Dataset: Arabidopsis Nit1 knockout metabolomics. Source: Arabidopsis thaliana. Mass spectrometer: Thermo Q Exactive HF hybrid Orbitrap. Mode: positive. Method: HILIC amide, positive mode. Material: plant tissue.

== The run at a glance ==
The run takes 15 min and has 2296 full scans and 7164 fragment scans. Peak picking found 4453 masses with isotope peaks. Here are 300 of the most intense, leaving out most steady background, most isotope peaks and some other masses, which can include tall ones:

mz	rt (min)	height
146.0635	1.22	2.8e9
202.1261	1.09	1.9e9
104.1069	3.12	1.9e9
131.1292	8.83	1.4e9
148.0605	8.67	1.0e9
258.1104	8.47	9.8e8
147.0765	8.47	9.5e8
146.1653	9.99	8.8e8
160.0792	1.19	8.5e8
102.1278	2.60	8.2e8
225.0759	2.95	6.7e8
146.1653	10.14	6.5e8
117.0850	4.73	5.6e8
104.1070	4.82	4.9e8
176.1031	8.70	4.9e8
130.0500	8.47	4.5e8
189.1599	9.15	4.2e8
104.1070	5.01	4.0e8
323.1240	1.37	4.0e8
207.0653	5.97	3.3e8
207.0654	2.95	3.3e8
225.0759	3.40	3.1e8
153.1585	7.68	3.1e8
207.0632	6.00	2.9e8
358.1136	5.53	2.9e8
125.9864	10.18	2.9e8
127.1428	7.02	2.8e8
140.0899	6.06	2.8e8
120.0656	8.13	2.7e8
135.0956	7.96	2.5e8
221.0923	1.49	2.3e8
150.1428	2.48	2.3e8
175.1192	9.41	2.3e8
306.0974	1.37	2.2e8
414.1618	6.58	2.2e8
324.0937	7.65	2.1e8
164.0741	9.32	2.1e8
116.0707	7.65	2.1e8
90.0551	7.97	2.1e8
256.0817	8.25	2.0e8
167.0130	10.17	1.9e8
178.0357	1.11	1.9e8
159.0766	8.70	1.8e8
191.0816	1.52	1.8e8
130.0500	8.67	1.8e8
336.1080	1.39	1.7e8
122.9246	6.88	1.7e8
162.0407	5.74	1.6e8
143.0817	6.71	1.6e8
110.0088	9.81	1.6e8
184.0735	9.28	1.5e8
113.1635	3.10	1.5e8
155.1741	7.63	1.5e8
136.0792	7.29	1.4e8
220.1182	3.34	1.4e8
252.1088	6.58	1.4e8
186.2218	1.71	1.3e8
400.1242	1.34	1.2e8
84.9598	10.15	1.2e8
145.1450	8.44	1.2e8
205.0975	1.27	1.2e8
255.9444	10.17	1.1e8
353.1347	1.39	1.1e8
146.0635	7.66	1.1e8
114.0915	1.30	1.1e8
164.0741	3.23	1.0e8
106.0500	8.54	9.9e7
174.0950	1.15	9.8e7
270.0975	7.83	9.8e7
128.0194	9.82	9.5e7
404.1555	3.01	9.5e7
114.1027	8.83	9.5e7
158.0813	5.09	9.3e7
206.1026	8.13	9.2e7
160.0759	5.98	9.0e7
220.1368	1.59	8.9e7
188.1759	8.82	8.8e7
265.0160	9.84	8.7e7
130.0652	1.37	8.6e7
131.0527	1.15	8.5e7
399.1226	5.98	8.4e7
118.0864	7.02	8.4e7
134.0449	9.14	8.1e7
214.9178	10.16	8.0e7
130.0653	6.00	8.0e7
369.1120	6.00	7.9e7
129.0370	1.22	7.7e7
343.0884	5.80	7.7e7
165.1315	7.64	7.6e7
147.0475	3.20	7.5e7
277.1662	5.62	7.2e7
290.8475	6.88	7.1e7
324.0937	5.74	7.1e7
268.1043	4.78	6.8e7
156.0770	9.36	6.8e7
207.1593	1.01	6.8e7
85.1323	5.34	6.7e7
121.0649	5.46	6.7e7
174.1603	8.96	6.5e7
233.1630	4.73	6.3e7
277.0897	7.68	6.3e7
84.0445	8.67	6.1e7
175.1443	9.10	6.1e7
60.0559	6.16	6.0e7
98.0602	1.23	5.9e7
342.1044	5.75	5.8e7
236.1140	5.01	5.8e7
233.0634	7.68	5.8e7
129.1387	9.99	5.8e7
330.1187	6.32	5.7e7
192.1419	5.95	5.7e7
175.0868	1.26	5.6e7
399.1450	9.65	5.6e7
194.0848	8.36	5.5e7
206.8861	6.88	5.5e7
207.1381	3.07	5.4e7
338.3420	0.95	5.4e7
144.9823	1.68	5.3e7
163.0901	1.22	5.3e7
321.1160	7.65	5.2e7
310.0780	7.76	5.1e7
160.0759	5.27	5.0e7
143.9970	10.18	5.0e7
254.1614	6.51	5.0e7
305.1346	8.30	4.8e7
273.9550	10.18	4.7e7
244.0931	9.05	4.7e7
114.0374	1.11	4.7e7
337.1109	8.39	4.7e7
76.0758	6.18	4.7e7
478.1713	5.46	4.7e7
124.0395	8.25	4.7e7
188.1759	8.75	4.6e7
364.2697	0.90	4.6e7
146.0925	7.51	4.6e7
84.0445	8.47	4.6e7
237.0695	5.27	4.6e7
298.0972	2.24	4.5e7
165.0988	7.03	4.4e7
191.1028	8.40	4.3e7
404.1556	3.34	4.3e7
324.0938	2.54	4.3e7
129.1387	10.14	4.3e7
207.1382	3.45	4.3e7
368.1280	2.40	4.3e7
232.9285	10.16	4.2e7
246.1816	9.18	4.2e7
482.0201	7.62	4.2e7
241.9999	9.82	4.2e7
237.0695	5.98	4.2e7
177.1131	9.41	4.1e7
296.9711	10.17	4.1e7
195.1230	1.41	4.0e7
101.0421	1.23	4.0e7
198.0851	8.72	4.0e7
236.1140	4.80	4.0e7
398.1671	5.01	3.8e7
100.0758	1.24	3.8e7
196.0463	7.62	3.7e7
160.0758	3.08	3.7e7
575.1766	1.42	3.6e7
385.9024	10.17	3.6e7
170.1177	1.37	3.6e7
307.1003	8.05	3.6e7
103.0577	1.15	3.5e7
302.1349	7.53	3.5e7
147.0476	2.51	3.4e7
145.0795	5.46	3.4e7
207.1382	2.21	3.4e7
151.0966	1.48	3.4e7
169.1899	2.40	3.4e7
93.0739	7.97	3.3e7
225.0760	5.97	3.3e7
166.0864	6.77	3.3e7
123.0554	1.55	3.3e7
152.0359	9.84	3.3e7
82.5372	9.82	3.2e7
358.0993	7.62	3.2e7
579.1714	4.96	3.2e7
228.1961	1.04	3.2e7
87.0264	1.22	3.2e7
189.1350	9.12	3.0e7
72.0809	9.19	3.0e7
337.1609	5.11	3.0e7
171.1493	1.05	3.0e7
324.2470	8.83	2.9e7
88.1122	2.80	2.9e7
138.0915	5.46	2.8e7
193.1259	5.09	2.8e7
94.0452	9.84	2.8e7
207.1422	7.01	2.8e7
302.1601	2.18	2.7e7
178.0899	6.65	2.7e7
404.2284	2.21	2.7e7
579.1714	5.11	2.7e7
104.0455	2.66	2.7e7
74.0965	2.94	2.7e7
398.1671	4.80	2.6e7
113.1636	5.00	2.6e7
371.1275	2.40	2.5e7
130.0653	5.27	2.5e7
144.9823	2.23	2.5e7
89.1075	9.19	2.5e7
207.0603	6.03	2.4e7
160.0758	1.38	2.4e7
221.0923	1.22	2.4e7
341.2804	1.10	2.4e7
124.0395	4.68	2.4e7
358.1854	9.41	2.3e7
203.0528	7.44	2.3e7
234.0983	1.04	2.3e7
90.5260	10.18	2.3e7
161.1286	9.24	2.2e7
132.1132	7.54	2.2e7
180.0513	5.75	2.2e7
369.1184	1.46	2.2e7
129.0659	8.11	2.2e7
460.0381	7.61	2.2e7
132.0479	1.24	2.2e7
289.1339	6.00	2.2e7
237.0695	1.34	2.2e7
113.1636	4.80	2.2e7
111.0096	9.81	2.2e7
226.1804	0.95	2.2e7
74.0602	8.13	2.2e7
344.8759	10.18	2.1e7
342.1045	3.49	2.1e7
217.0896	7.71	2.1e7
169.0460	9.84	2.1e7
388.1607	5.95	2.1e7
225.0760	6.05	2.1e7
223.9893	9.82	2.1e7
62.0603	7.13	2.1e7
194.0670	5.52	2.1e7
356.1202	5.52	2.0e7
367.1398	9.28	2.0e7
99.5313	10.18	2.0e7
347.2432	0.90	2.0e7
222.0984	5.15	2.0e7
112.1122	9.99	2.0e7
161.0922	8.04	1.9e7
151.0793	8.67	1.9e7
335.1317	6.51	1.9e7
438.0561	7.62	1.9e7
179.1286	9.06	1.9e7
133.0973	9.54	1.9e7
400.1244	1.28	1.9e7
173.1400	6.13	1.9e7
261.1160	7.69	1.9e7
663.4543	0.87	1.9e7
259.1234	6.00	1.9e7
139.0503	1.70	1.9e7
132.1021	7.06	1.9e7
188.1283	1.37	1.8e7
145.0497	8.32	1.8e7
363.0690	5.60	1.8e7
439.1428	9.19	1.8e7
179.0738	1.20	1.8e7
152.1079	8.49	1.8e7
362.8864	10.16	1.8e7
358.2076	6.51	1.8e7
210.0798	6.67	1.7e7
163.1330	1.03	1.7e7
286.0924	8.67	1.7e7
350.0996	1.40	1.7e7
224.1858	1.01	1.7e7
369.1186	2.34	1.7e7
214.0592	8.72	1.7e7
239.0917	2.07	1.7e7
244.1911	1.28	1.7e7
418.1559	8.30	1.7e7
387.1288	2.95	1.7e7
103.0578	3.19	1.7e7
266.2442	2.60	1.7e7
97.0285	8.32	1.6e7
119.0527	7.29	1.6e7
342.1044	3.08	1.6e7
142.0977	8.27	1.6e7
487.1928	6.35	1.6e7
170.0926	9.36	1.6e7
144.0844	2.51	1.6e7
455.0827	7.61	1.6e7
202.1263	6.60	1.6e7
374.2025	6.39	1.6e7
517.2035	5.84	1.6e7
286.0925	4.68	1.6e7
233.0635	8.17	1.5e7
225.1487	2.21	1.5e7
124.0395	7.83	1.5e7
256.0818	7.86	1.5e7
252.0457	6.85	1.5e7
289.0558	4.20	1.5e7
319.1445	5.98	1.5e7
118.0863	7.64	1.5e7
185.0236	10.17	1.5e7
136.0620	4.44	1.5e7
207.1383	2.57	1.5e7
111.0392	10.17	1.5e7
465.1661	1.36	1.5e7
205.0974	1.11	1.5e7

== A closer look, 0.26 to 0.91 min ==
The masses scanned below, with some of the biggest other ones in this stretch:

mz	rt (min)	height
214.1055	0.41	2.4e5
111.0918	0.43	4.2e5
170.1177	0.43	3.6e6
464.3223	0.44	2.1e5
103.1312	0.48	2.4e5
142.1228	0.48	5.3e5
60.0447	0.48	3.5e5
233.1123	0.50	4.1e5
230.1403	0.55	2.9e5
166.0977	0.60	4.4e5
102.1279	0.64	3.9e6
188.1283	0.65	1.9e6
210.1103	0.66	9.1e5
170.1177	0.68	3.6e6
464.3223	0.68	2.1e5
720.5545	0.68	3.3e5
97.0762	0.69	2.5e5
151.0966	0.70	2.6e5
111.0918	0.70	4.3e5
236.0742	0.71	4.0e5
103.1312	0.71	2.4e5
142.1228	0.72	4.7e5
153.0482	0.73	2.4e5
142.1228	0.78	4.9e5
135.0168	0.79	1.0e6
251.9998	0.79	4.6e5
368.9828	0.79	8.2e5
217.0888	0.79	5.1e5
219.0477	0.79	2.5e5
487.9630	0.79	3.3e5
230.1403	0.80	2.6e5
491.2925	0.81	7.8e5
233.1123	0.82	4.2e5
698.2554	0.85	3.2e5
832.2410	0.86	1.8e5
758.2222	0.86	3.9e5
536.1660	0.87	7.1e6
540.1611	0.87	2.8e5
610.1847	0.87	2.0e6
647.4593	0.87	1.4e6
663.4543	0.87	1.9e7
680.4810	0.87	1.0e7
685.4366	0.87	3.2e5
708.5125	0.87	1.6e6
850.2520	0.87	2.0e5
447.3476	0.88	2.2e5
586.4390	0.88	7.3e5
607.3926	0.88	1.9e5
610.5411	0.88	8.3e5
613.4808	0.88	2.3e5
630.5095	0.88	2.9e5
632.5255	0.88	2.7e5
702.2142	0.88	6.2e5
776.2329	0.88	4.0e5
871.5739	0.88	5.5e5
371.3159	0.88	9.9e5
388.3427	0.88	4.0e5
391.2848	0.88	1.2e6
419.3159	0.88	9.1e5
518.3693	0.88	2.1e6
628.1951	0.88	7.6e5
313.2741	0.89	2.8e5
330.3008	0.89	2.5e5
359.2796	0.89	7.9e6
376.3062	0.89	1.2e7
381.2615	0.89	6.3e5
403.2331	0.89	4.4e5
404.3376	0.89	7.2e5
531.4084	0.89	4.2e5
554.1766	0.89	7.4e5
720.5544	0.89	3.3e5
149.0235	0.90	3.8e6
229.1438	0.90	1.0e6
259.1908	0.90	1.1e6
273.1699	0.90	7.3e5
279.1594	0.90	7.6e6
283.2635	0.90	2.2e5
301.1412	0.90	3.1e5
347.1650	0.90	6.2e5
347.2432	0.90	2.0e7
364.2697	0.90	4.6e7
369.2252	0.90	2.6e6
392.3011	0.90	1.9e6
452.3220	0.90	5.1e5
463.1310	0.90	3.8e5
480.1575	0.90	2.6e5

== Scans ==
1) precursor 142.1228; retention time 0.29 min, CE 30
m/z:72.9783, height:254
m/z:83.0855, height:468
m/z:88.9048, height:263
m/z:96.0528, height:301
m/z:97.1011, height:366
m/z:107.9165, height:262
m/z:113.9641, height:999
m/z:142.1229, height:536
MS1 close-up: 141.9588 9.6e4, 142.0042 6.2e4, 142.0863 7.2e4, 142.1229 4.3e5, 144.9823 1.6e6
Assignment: Ion formula C8H16NO+; adduct and structure open. A better scan would help confirm this. Much of the strong signal is not assigned to this ion.

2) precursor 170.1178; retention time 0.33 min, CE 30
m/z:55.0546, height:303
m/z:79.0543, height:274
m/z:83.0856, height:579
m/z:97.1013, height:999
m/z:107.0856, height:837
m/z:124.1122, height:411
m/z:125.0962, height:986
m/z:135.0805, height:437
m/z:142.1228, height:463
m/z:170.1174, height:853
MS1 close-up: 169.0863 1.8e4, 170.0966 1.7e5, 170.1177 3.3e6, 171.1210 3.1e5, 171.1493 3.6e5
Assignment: Ion formula C9H16NO2+; adduct and structure open.
Peaks:
55.0546 C4H7+
79.0543 C6H7+ (C3H9NO2 lost)
83.0856 C6H11+ (C3H5NO2 lost)
97.1013 C7H13+ (C2H3NO2 lost)
107.0856 C8H11+ (CH5NO2 lost)
124.1122 C8H14N+ (CH2O2 lost)
125.0962 C8H13O+ (CH3NO lost)
135.0805 C9H11O+ (H2O + NH3 lost)
142.1228 C8H16NO+ (CO lost)
170.1174 C9H16NO2+ precursor

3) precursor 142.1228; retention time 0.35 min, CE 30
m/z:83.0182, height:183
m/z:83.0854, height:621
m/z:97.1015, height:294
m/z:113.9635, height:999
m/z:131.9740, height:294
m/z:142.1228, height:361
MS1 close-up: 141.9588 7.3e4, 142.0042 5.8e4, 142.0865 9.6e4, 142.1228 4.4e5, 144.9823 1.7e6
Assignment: Ion formula C8H16NO+; adduct and structure open. Much of the strong signal is not assigned to this ion.

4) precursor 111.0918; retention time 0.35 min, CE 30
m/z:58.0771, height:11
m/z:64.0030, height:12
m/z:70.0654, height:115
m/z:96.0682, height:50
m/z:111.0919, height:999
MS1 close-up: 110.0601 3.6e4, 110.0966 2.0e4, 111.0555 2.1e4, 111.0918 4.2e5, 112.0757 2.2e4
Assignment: Ion formula C6H11N2+; adduct and structure open.
Peaks:
70.0654 C4H8N+ (C2H3N lost)
111.0919 C6H11N2+ precursor

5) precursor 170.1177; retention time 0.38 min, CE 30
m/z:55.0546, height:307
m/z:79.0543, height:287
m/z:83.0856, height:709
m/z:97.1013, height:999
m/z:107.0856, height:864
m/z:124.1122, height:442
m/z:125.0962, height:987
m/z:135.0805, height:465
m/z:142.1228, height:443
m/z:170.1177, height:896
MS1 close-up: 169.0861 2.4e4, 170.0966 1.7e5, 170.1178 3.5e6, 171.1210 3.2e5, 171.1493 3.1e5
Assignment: Ion formula C9H16NO2+; adduct and structure open.
Peaks:
55.0546 C4H7+
79.0543 C6H7+ (C3H9NO2 lost)
83.0856 C6H11+ (C3H5NO2 lost)
97.1013 C7H13+ (C2H3NO2 lost)
107.0856 C8H11+ (CH5NO2 lost)
124.1122 C8H14N+ (CH2O2 lost)
125.0962 C8H13O+ (CH3NO lost)
135.0805 C9H11O+ (H2O + NH3 lost)
142.1228 C8H16NO+ (CO lost)
170.1177 C9H16NO2+ precursor

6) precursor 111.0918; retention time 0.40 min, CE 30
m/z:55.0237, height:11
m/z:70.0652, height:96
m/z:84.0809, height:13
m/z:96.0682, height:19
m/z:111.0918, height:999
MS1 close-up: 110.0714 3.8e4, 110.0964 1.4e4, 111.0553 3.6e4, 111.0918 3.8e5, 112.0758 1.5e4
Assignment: Ion formula C6H11N2+; adduct and structure open.
Peaks:
70.0652 C4H8N+ (C2H3N lost)
84.0809 C5H10N+ (HCN lost)
111.0918 C6H11N2+ precursor

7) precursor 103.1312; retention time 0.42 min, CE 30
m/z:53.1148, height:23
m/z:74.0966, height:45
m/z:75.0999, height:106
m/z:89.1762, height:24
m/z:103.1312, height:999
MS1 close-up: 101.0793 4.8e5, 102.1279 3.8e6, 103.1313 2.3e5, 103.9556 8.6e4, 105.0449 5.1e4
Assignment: Ion formula C6H16N+; adduct and structure open. What was isolated is the M+1 isotope of that ion.

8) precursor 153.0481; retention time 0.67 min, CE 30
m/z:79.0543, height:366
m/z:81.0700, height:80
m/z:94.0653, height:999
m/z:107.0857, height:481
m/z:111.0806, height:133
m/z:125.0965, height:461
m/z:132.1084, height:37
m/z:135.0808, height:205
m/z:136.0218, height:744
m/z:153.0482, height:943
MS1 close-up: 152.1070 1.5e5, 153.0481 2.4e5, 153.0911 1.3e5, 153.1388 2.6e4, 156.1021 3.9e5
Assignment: Tentatively 1-Phenyl-2-thiourea, NC(=S)Nc1ccccc1 (C7H8N2S, [M+H]+). Likely class: Benzene and substituted derivatives.
Candidates for C7H8N2S [M+H]+, with the chance of each:
1-Phenyl-2-thiourea, NC(=S)Nc1ccccc1 (0.69)
none of these (0.31)
Peaks:
79.0543 C6H7+ (CH2N2S lost)
81.0700 C6H9+ (CN2S lost)
94.0653 C6H8N+ (CHNS lost)
136.0218 C7H6NS+ (NH3 lost)
153.0482 C7H9N2S+ precursor

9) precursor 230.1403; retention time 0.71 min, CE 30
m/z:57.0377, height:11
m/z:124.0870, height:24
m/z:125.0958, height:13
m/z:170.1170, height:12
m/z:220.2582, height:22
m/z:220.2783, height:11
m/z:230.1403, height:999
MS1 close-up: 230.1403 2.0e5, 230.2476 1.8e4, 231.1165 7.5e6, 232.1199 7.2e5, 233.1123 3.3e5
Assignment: Best ion formula, uncertain: C12H16N5+. A better scan would help confirm this.

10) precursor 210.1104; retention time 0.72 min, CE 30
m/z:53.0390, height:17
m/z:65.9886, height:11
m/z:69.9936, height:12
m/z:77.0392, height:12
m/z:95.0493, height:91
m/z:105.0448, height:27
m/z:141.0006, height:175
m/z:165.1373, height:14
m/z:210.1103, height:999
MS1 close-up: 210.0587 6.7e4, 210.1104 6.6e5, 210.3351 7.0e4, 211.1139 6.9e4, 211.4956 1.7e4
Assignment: Best ion formula, uncertain: C9H17NNaO3+. Another ion of the same compound would help confirm this.

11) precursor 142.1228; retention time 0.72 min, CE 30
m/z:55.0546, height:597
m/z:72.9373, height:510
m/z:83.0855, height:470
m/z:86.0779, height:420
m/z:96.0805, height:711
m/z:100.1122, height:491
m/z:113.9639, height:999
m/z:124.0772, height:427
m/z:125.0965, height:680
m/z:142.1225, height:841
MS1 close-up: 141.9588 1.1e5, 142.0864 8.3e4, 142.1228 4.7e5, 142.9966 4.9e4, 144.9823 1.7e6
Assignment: Ion formula C8H16NO+; adduct and structure open.
Candidates for C8H15NO [M+H]+, with the chance of each:
1-(azepan-1-yl)ethanone, CC(=O)N1CCCCCC1 (0.07)
1-acetyl-3-methylpiperidine, CC(=O)N1CCCC(C)C1 (0.04)
none of these (0.89)
Peaks:
55.0546 C4H7+ (C4H9NO lost)
83.0855 C6H11+ (C2H5NO lost)
96.0805 C6H10N+ (C2H6O lost)
100.1122 C6H14N+ (C2H2O lost)
125.0965 C8H13O+ (NH3 lost)
142.1225 C8H16NO+ precursor

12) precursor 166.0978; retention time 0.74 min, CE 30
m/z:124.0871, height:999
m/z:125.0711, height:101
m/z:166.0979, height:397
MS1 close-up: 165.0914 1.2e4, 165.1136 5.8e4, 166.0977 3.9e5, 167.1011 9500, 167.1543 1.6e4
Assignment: Ion C8H12N3O+, likely [M+H]+ of C8H11N3O; structure open. Likely class: Organonitrogen compounds.
Peaks:
124.0871 C6H10N3+ (C2H2O lost)
125.0711 C6H9N2O+ (C2H3N lost)
166.0979 C8H12N3O+ precursor

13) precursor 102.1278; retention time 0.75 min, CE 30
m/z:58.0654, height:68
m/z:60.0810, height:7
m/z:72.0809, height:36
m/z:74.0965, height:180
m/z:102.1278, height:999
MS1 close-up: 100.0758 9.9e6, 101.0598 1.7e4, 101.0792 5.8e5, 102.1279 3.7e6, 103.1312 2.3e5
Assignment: Ion C6H16N+, likely [M+H]+ of C6H15N; structure open. Likely class: Organonitrogen compounds.
Candidates for C6H15N [M+H]+, with the chance of each:
Triethylamine, CCN(CC)CC (0.45)
none of these (0.55)
Peaks:
58.0654 C3H8N+ (C3H8 lost)
60.0810 C3H10N+ (C3H6 lost)
72.0809 C4H10N+ (C2H6 lost)
74.0965 C4H12N+ (C2H4 lost)
102.1278 C6H16N+ precursor

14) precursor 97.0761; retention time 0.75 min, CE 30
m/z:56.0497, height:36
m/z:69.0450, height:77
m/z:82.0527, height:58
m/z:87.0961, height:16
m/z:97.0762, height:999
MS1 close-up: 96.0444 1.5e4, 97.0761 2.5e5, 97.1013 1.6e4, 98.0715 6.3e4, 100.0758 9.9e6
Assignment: Ion formula C5H9N2+; adduct and structure open.
Peaks:
56.0497 C3H6N+ (C2H3N lost)
69.0450 C3H5N2+ (C2H4 lost)
97.0762 C5H9N2+ precursor

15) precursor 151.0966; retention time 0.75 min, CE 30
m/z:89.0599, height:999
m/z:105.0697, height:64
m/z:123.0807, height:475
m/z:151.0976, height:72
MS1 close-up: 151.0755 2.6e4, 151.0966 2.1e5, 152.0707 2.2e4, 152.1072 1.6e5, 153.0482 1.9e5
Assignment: Tentatively Triethylene glycol, OCCOCCOCCO (C6H14O4, [M+H]+). Likely class: Organooxygen compounds.
Candidates for C6H14O4 [M+H]+, with the chance of each:
Triethylene glycol, OCCOCCOCCO (0.67)
none of these (0.33)
Peaks:
89.0599 C4H9O2+ (C2H6O2 lost)
151.0976 C6H15O4+ precursor

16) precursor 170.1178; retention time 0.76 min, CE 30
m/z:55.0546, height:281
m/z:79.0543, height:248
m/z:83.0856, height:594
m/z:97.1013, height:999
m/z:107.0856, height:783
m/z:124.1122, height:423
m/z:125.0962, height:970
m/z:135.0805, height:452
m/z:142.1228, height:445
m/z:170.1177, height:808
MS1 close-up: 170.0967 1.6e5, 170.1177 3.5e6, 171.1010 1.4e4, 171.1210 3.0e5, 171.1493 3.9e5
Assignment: Ion formula C9H16NO2+; adduct and structure open.
Peaks:
55.0546 C4H7+
79.0543 C6H7+ (C3H9NO2 lost)
83.0856 C6H11+ (C3H5NO2 lost)
97.1013 C7H13+ (C2H3NO2 lost)
107.0856 C8H11+ (CH5NO2 lost)
124.1122 C8H14N+ (CH2O2 lost)
125.0962 C8H13O+ (CH3NO lost)
135.0805 C9H11O+ (H2O + NH3 lost)
142.1228 C8H16NO+ (CO lost)
170.1177 C9H16NO2+ precursor

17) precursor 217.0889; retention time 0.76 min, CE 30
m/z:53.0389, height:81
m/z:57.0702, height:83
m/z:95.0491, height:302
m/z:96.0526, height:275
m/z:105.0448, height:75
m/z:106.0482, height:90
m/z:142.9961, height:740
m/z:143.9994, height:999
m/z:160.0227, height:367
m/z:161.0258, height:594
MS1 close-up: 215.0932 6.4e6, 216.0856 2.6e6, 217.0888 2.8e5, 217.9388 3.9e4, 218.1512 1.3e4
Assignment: Likely magnesium adduct ion: MgC4H16N3O4Na+.

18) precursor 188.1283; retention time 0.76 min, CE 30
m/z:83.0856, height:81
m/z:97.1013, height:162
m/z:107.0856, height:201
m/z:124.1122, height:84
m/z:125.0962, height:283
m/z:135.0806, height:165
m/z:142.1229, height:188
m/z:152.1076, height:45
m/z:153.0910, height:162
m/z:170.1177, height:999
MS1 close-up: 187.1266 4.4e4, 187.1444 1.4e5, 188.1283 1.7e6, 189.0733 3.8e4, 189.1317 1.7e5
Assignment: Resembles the [M+H]+ spectrum of Azelaic acid (O=C(O)CCCCCCCC(=O)O, m/z 189.1121); the precursor differs by +HN -O. (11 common, 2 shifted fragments) Ion C9H18NO3+, neutral C9H17NO3. Reads as O replaced by NH (such as acid to amide). The scaffold is a hypothesis.
Peaks:
83.0856 C6H11+
97.1013 C7H13+ (C2H5NO3 lost)
107.0856 C8H11+
124.1122 C8H14N+ (CH2O2 + H2O lost)
125.0962 C8H13O+ (CH5NO2 lost)
135.0806 C9H11O+ (2 H2O + NH3 lost)
142.1229 C8H16NO+ (CH2O2 lost)
152.1076 C9H14NO+ (2 H2O lost)
153.0910 C9H13O2+ (H2O + NH3 lost)
170.1177 C9H16NO2+ (H2O lost)

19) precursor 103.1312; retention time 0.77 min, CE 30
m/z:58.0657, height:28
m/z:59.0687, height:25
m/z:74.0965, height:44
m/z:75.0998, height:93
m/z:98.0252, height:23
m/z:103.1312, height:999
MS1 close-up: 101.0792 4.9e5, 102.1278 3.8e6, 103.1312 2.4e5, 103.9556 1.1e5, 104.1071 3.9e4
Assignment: Ion formula C6H16N+; adduct and structure open. What was isolated is the M+1 isotope of that ion.

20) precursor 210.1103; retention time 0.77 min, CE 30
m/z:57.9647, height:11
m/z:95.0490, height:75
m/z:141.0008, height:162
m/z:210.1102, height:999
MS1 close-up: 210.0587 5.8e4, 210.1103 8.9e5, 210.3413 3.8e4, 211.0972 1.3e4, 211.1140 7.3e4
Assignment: Best ion formula, uncertain: C9H17NNaO3+. Another ion of the same compound would help confirm this.

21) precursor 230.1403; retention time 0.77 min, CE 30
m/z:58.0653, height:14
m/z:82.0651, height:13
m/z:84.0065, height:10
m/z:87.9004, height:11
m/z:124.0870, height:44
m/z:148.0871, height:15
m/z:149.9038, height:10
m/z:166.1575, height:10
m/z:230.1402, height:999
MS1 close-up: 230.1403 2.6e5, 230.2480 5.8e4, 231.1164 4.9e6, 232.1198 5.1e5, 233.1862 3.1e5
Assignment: Ion formula C12H16N5+; adduct and structure open. Likely class: Diazines. A better scan would help confirm this.
Peaks:
58.0653 C3H8N+
82.0651 C5H8N+
124.0870 C6H10N3+
148.0871 C8H10N3+ (C4H6N2 lost)
230.1402 C12H16N5+ precursor

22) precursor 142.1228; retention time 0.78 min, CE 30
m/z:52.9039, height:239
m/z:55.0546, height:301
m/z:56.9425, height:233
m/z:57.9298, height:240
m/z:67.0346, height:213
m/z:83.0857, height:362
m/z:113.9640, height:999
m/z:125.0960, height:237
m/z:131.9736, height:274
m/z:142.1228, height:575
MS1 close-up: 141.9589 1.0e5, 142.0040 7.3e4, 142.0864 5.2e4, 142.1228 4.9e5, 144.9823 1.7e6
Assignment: Best ion formula, uncertain: C8H16NO+. May be an in-source fragment. Much of the strong signal is not assigned to this ion.

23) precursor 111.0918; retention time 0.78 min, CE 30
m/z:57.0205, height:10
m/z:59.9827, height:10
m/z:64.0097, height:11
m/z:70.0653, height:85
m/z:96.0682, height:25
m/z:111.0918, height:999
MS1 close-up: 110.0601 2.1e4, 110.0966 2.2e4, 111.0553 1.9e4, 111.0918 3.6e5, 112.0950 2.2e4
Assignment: Ion formula C6H11N2+; adduct and structure open.
Peaks:
70.0653 C4H8N+ (C2H3N lost)
111.0918 C6H11N2+ precursor

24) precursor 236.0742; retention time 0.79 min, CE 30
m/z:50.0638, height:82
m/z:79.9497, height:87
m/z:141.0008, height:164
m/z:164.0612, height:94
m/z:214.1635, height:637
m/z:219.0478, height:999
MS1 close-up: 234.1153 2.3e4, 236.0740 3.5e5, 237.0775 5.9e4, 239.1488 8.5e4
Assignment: Best ion formula, uncertain: C12H14NO2S+.
Peaks:
141.0008 C6H5O2S+ (C6H9N lost)
219.0478 C12H11O2S+ (NH3 lost)

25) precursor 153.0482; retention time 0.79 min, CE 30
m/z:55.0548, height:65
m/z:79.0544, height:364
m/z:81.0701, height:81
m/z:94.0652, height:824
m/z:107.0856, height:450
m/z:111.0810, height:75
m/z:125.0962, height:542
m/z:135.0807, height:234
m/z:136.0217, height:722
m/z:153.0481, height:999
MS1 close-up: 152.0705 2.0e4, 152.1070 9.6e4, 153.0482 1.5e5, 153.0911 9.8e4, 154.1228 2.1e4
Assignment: Tentatively 1-Phenyl-2-thiourea, NC(=S)Nc1ccccc1 (C7H8N2S, [M+H]+). Likely class: Benzene and substituted derivatives.
Candidates for C7H8N2S [M+H]+, with the chance of each:
1-Phenyl-2-thiourea, NC(=S)Nc1ccccc1 (0.69)
none of these (0.31)
Peaks:
55.0548 C4H7+ (C3H2N2S lost)
79.0544 C6H7+ (CH2N2S lost)
81.0701 C6H9+ (CN2S lost)
94.0652 C6H8N+ (CHNS lost)
136.0217 C7H6NS+ (NH3 lost)
153.0481 C7H9N2S+ precursor

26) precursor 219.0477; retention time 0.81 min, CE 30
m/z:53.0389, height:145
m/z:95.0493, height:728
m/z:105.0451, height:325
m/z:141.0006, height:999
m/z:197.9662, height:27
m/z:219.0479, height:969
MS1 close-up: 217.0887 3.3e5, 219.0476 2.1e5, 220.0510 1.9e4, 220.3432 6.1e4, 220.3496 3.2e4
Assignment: [M+H]+ of C12H10O2S, probably Diphenylsulfone, O=S(=O)(c1ccccc1)c1ccccc1. Likely class: Benzene and substituted derivatives.
Candidates for C12H10O2S [M+H]+, with the chance of each:
Diphenylsulfone, O=S(=O)(c1ccccc1)c1ccccc1 (0.90)
none of these (0.10)
Peaks:
53.0389 C4H5+
95.0493 C6H7O+
141.0006 C6H5O2S+ (C6H6 lost)
219.0479 C12H11O2S+ precursor

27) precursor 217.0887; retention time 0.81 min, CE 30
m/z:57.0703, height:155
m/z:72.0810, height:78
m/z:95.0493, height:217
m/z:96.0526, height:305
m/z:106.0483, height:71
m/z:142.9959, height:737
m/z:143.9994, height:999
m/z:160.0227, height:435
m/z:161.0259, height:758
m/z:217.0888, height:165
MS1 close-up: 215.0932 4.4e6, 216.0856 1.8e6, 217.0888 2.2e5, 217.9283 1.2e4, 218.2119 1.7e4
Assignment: Likely magnesium adduct ion: MgC4H16N3O4Na+.

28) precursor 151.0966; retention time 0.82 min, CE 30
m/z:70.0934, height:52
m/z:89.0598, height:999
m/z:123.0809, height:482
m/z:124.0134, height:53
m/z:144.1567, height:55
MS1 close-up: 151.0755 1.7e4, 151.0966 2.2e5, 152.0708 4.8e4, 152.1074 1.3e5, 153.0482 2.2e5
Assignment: Ion formula C6H15O4+; adduct and structure open.
Candidates for C6H14O4 [M+H]+, with the chance of each:
Triethylene glycol, OCCOCCOCCO (0.17)
none of these (0.83)
Peaks:
89.0598 C4H9O2+ (C2H6O2 lost)

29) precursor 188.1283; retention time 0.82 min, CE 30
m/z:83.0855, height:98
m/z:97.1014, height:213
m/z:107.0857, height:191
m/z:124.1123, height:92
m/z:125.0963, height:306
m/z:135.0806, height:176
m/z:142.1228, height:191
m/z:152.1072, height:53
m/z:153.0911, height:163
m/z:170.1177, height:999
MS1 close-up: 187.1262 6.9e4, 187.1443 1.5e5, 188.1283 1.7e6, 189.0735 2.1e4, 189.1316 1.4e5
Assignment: Ion C9H18NO3+, likely [M+H]+ of C9H17NO3; structure open. Likely class: Fatty Acyls.
Candidates for C9H17NO3 [M+H]+, with the chance of each:
9-amino-9-oxononanoic acid, NC(=O)CCCCCCCC(=O)O (0.35)
8-amino-7-oxononanoic acid, CC(N)C(=O)CCCCCC(=O)O (0.07)
8-amino-2-methyl-8-oxooctanoic acid, CC(CCCCCC(N)=O)C(=O)O (0.05)
none of these (0.53)
Peaks:
83.0855 C6H11+
97.1014 C7H13+ (C2H5NO3 lost)
107.0857 C8H11+
124.1123 C8H14N+ (CH2O2 + H2O lost)
125.0963 C8H13O+ (CH5NO2 lost)
135.0806 C9H11O+ (2 H2O + NH3 lost)
142.1228 C8H16NO+ (CH2O2 lost)
152.1072 C9H14NO+ (2 H2O lost)
153.0911 C9H13O2+ (H2O + NH3 lost)
170.1177 C9H16NO2+ (H2O lost)

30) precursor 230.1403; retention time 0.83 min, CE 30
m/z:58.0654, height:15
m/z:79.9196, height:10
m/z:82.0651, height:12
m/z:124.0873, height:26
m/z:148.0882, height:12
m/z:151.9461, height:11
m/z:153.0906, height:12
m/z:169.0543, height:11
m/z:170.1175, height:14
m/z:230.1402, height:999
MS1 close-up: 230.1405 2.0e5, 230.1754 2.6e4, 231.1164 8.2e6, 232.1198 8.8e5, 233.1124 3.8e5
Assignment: Ion formula C12H16N5+; adduct and structure open. A better scan would help confirm this.

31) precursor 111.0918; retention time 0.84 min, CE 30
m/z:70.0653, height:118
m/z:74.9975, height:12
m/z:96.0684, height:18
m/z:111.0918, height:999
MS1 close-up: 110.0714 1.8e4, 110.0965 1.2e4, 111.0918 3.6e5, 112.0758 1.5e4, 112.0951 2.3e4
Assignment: Ion formula C6H11N2+; adduct and structure open.
Peaks:
70.0653 C4H8N+ (C2H3N lost)
111.0918 C6H11N2+ precursor

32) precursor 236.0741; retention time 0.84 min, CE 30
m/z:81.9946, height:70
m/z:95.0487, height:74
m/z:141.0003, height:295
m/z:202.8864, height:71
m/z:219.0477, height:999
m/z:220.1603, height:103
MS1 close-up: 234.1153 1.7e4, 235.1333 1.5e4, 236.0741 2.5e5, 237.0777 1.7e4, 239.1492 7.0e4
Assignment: C12H10O2S, seen as [M+NH4]+; assigned to Diphenylsulfone, O=S(=O)(c1ccccc1)c1ccccc1. Likely class: Benzene and substituted derivatives.
Candidates for C12H10O2S [M+NH4]+, with the chance of each:
Diphenylsulfone, O=S(=O)(c1ccccc1)c1ccccc1 (0.94)
none of these (0.06)
Peaks:
95.0487 C6H7O+
141.0003 C6H5O2S+ (C6H9N lost)
219.0477 C12H11O2S+ (NH3 lost)

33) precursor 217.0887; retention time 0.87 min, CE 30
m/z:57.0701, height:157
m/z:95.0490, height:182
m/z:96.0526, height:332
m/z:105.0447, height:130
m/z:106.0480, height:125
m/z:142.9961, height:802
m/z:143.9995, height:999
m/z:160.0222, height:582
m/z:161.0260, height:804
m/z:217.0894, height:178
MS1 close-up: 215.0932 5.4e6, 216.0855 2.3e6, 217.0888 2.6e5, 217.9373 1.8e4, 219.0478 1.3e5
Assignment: Likely magnesium adduct ion: MgC4H16N3O4Na+.

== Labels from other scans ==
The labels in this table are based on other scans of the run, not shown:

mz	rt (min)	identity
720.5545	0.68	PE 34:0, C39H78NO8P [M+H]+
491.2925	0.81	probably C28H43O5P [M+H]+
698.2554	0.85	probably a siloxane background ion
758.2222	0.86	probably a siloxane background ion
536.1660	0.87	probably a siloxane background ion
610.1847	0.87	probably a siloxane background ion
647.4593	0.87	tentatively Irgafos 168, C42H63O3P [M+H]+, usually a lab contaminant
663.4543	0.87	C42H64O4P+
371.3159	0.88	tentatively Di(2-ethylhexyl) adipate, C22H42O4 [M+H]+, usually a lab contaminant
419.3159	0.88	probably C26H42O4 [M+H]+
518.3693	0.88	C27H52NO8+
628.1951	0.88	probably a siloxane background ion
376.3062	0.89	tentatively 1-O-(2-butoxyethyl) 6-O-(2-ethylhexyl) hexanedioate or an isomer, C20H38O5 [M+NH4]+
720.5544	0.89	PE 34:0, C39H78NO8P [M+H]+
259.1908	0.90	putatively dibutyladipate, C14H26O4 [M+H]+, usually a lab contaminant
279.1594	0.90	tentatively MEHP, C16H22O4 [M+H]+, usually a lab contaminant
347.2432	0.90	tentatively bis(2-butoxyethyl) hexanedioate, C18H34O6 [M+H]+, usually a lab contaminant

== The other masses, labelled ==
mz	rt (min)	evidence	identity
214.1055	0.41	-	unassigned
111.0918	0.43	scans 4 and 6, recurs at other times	C6H11N2+ (perhaps background, or a peak's tail)
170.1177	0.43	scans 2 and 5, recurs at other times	C9H16NO2+ (perhaps background, or a peak's tail)
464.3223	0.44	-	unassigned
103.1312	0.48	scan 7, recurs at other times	perhaps an isotope peak of C6H16N+ (perhaps background, or a peak's tail)
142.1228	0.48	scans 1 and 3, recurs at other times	probably C8H16NO+ (the spectrum may be mixed) (perhaps background, or a peak's tail)
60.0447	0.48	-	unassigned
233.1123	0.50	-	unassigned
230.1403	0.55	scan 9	tentatively C12H16N5+
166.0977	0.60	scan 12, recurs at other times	probably C8H11N3O [M+H]+ (perhaps background, or a peak's tail)
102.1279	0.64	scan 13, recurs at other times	probably C6H15N [M+H]+ (perhaps background, or a peak's tail)
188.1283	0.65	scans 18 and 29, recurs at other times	probably C9H17NO3 [M+H]+ (perhaps background, or a peak's tail)
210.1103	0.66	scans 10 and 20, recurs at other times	tentatively C9H17NNaO3+ (perhaps background, or a peak's tail)
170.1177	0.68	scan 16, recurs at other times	C9H16NO2+ (perhaps background, or a peak's tail)
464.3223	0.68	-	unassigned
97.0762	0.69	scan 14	C5H9N2+
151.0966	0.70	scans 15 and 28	tentatively Triethylene glycol, C6H14O4 [M+H]+, usually a lab contaminant
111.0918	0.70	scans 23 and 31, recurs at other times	C6H11N2+ (perhaps background, or a peak's tail)
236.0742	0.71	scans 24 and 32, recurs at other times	Diphenylsulfone, C12H10O2S [M+NH4]+, usually a lab contaminant (perhaps background, or a peak's tail)
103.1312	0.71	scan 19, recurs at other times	perhaps an isotope peak of C6H16N+ (perhaps background, or a peak's tail)
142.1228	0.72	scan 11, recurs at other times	C8H16NO+ (perhaps background, or a peak's tail)
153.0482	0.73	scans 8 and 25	tentatively 1-Phenyl-2-thiourea, C7H8N2S [M+H]+
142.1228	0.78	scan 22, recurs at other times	tentatively C8H16NO+ (the spectrum may be mixed) (perhaps background, or a peak's tail)
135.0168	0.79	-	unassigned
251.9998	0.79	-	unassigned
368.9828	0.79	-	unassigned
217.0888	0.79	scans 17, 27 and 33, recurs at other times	probably a magnesium adduct ion (perhaps background, or a peak's tail)
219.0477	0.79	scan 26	likely Diphenylsulfone, C12H10O2S [M+H]+, usually a lab contaminant
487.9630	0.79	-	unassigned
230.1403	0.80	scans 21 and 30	probably C12H16N5+
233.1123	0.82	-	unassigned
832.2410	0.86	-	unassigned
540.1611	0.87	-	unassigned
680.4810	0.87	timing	probably [M+NH4]+ of the molecule that gives 663.4543 (C42H63O4P)
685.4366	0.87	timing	probably [M+Na]+ of the molecule that gives 663.4543 (C42H63O4P)
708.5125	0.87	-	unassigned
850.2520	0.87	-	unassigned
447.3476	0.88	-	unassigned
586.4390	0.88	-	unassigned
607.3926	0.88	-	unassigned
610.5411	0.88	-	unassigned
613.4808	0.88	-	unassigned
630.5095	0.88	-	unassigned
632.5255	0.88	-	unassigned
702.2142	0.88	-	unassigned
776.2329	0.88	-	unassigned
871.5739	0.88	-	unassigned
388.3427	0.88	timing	probably [M+NH4]+ of the molecule that gives 371.3159 (tentatively Di(2-ethylhexyl) adipate), usually a lab contaminant
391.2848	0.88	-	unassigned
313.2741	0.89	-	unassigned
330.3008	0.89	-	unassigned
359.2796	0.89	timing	probably [M+H]+ of the molecule that gives 376.3062 (C20H38O5)
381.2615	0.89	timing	probably [M+Na]+ of the molecule that gives 376.3062 (C20H38O5)
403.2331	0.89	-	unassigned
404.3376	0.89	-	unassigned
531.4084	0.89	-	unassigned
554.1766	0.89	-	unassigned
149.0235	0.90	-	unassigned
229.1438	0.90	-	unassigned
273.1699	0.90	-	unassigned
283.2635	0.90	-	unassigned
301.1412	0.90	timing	probably [M+Na]+ of the molecule that gives 279.1594 (tentatively MEHP), usually a lab contaminant
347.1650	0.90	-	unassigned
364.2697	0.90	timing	probably [M+NH4]+ of the molecule that gives 347.2432 (tentatively bis(2-butoxyethyl) hexanedioate), usually a lab contaminant
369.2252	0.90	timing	probably [M+Na]+ of the molecule that gives 347.2432 (tentatively bis(2-butoxyethyl) hexanedioate), usually a lab contaminant
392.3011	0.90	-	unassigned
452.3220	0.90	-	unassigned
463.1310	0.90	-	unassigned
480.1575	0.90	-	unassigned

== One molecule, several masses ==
- At 0.87 min, 3 masses probably come from one molecule, C42H63O4P: 663.4543 [M+H]+, 685.4366 [M+Na]+ and 680.4810 [M+NH4]+.
- At 0.88 min, 2 masses probably come from one molecule, tentatively Di(2-ethylhexyl) adipate (C22H42O4), usually a lab contaminant: 371.3159 [M+H]+ and 388.3427 [M+NH4]+.
- At 0.89 min, 3 masses probably come from one molecule, tentatively 1-O-(2-butoxyethyl) 6-O-(2-ethylhexyl) hexanedioate or an isomer (C20H38O5): 376.3062 [M+NH4]+, 359.2796 [M+H]+ and 381.2615 [M+Na]+.
- At 0.90 min, 3 masses probably come from one molecule, tentatively bis(2-butoxyethyl) hexanedioate (C18H34O6), usually a lab contaminant: 347.2432 [M+H]+, 369.2252 [M+Na]+ and 364.2697 [M+NH4]+.
- At 0.90 min, 2 masses probably come from one molecule, tentatively MEHP (C16H22O4), usually a lab contaminant: 279.1594 [M+H]+ and 301.1412 [M+Na]+.